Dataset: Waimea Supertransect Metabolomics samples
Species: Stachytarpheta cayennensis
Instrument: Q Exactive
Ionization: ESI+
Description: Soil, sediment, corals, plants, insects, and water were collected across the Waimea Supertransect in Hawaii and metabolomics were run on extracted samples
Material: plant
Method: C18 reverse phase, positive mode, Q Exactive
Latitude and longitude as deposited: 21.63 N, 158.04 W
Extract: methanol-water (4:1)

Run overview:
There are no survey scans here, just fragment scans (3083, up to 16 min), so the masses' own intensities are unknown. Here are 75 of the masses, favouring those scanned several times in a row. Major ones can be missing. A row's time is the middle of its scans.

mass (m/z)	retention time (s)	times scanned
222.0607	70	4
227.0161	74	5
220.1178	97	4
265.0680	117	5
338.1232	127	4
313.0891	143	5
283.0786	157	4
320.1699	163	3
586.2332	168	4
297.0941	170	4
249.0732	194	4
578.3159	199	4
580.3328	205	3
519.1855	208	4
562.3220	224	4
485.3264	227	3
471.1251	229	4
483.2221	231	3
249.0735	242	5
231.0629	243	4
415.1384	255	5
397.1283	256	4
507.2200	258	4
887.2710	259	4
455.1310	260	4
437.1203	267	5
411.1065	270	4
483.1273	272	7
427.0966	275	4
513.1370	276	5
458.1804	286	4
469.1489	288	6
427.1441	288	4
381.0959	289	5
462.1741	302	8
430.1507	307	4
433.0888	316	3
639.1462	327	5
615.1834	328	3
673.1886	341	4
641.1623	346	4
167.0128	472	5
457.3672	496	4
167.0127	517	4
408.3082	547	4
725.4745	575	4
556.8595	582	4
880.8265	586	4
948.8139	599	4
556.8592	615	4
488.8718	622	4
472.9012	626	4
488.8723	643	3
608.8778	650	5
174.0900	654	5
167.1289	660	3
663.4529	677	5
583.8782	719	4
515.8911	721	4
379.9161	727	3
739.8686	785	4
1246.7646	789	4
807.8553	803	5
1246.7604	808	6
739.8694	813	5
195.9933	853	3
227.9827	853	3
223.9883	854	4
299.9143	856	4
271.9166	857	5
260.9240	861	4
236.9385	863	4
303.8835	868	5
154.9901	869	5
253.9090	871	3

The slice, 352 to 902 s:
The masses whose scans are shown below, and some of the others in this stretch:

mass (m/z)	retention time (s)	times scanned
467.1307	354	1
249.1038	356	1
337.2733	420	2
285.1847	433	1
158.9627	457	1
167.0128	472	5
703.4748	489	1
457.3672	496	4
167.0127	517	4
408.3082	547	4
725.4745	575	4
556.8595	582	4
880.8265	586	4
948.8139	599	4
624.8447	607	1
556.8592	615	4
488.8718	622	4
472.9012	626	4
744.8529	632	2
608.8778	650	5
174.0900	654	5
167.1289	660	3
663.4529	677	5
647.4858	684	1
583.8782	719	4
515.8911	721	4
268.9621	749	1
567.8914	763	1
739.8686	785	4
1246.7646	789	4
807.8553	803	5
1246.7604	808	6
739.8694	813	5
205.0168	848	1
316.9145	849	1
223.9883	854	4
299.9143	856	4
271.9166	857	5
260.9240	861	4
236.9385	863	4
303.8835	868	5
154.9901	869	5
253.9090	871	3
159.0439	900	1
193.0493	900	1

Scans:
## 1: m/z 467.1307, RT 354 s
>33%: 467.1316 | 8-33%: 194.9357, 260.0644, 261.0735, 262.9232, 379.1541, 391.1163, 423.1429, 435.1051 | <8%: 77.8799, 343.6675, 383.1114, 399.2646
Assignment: Ion C23H24NaO9+, likely [M+Na]+ of C23H24O9; structure open.
Annotated peaks: 261.0735: C12H14NaO5+; 383.1114: C19H20NaO7+; 391.1163: C21H20NaO6+; 423.1429: C22H24NaO7+; 435.1051: C22H20NaO8+; 467.1316: precursor

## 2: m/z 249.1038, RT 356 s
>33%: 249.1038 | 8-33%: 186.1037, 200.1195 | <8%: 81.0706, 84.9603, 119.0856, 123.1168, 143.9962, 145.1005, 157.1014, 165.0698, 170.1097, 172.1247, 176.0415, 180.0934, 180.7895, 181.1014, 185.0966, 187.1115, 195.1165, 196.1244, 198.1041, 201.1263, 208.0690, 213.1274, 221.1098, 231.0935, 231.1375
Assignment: Tentative composition C15H18ClO+.
Candidates for C15H19ClO2 [M+H-H2O]+, with the chance of each: Cc1cc2c(c(C)c1CCCl)C(=O)C(C)(C)C2O (21%); Pterosin K, Cc1cc2c(c(C)c1CCCl)C(=O)C(C)(CO)C2 (9%); other (70%)
Annotated peaks: 81.0706: C6H9+; 119.0856: C9H11+; 123.1168: C9H15+; 145.1005: C11H13+; 157.1014: C12H13+; 172.1247: C13H16+•; 181.1014: C14H13+; 185.0966: C13H13O+; 186.1037: C13H14O+•; 187.1115: C13H15O+; 195.1165: C15H15+; 196.1244: C15H16+•; 200.1195: C14H16O+•; 213.1274: C15H17O+; 221.1098: C14H18Cl+; 231.0935: C15H16Cl+; 249.1038: precursor

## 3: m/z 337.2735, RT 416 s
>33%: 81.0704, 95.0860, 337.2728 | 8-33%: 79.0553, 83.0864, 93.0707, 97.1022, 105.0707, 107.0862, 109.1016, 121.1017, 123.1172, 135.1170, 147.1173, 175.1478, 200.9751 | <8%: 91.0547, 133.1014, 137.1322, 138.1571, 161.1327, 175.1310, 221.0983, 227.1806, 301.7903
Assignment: Ion C21H37O3+, likely [M+H-H2O]+ of C21H38O4; structure open.
Annotated peaks: 79.0553: C6H7+; 81.0704: C6H9+; 83.0864: C6H11+; 91.0547: C7H7+; 93.0707: C7H9+; 95.0860: C7H11+; 97.1022: C7H13+; 105.0707: C8H9+; 107.0862: C8H11+; 109.1016: C8H13+; 121.1017: C9H13+; 123.1172: C9H15+; 133.1014: C10H13+; 135.1170: C10H15+; 137.1322: C10H17+; 147.1173: C11H15+; 161.1327: C12H17+; 175.1478: C13H19+; 337.2728: precursor

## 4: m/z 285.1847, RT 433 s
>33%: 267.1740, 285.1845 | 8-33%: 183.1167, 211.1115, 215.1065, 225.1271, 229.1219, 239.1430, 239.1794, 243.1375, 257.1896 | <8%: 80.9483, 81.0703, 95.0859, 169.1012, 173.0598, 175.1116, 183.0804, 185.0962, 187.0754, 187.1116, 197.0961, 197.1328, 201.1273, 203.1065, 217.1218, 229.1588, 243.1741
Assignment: Tentative composition C19H25O2+. This spectrum alone may not be enough to confirm it.
Annotated peaks: 81.0703: C6H9+; 95.0859: C7H11+; 169.1012: C13H13+; 173.0598: C11H9O2+; 175.1116: C12H15O+; 183.0804: C13H11O+; 183.1167: C14H15+; 185.0962: C13H13O+; 187.0754: C12H11O2+; 187.1116: C13H15O+; 197.0961: C14H13O+; 197.1328: C15H17+; 201.1273: C14H17O+; 203.1065: C13H15O2+; 211.1115: C15H15O+; 215.1065: C14H15O2+; 217.1218: C14H17O2+; 225.1271: C16H17O+; 229.1219: C15H17O2+; 229.1588: C16H21O+; 239.1430: C17H19O+; 239.1794: C18H23+; 243.1375: C16H19O2+; 243.1741: C17H23O+; 257.1896: C18H25O+; 267.1740: C19H23O+; 285.1845: precursor

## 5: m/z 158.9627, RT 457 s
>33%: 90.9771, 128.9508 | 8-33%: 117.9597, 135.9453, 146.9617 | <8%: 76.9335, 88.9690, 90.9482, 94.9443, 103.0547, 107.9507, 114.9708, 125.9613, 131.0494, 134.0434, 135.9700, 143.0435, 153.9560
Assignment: Likely salt cluster ion.

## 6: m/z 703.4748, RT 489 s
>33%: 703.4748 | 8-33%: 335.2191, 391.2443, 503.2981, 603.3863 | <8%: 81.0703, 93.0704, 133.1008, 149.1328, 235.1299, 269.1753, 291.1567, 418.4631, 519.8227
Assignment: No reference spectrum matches. Formula: undetermined. By mass alone: 81.0703 C6H9+.

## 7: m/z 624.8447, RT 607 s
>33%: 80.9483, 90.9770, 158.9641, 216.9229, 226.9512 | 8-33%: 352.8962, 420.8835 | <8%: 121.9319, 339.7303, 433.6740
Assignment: Likely inorganic or metal-containing ion.

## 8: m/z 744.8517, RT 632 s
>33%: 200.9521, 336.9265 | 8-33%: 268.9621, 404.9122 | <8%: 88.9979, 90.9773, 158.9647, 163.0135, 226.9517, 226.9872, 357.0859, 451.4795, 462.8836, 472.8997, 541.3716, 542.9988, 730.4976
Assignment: Probably not a sample metabolite as such: salt cluster ion, C8H13O22PNa11+.

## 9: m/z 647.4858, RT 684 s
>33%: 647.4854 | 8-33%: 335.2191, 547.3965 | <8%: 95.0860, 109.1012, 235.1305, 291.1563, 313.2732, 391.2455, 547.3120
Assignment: Tentative composition C37H68NaO7+.
Annotated peaks: 235.1305: C12H20NaO3+; 291.1563: C15H24NaO4+; 313.2732: C19H37O3+; 335.2191: C18H32NaO4+; 391.2455: C21H36NaO5+; 547.3965: C31H56NaO6+; 647.4854: precursor

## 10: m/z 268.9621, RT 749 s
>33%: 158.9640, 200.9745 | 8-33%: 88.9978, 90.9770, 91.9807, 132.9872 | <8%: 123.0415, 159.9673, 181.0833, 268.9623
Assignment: Likely inorganic or metal-containing ion.

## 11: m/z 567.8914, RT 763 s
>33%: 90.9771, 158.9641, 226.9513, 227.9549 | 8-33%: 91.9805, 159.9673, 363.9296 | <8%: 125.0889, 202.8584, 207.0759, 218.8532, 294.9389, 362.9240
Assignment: Likely inorganic or metal-containing ion.

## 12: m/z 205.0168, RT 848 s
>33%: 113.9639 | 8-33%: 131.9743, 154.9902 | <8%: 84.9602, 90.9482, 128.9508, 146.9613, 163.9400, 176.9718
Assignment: Likely inorganic or metal-containing ion.

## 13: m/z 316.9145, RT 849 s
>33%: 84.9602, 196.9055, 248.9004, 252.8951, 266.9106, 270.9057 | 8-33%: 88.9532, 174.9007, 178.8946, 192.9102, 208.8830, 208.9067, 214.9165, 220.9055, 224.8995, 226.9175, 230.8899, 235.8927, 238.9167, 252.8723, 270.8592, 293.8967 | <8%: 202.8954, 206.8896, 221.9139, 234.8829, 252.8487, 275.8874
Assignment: Likely inorganic or metal-containing ion.

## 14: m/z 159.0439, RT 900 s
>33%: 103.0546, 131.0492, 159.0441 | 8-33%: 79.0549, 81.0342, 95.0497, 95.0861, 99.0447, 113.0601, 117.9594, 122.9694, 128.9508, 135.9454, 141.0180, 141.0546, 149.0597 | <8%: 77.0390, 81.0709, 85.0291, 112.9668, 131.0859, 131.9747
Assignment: The ion is C10H7O2+.

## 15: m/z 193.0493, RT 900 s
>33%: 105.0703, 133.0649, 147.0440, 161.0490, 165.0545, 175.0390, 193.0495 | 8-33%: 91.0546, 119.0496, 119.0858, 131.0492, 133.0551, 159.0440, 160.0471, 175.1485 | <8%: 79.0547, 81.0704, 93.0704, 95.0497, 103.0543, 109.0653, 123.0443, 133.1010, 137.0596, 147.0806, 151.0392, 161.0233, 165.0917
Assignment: The ion is C10H9O4+.
Annotated peaks: 79.0547: C6H7+; 91.0546: C7H7+; 93.0704: C7H9+; 95.0497: C6H7O+; 103.0543: C8H7+; 105.0703: C8H9+; 109.0653: C7H9O+; 119.0496: C8H7O+; 123.0443: C7H7O2+; 131.0492: C9H7O+; 137.0596: C8H9O2+; 147.0440: C9H7O2+; 151.0392: C8H7O3+; 161.0233: C9H5O3+; 165.0545: C9H9O3+; 175.0390: C10H7O3+; 193.0495: precursor

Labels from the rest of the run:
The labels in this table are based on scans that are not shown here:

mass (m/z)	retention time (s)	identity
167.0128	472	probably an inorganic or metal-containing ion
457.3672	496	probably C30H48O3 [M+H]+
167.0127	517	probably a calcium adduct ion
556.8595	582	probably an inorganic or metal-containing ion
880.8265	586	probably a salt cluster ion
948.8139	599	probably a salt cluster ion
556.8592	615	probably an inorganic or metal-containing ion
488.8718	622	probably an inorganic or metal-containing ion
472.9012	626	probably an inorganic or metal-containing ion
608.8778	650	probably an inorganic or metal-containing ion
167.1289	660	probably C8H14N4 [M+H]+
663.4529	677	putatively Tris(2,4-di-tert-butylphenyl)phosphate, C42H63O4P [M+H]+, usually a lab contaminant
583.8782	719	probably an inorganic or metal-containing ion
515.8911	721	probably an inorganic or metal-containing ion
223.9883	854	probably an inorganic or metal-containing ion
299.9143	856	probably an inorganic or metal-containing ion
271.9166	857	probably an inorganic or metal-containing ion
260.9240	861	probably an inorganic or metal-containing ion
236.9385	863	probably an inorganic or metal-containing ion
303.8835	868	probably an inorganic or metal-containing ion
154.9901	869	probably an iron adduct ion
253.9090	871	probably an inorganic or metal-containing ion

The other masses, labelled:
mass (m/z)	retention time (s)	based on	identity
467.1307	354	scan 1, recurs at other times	probably C23H24O9 [M+Na]+ (perhaps background, or a peak's tail)
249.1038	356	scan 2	tentatively C15H18ClO+
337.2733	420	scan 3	probably C21H38O4 [M+H-H2O]+
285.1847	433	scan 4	tentatively C19H25O2+
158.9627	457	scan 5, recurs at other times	probably a salt cluster ion (perhaps background, or a peak's tail)
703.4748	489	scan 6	not assigned
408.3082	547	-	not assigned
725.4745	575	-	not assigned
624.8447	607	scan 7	probably an inorganic or metal-containing ion
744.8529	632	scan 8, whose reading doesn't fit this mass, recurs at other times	not assigned (perhaps background, or a peak's tail)
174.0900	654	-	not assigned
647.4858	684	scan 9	tentatively C37H68NaO7+
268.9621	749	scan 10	probably an inorganic or metal-containing ion
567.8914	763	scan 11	probably an inorganic or metal-containing ion
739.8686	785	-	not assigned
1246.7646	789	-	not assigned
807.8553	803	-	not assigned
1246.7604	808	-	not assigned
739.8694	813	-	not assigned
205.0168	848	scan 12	probably an inorganic or metal-containing ion
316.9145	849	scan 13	probably an inorganic or metal-containing ion
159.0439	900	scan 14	probably C10H7O2+
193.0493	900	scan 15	C10H9O4+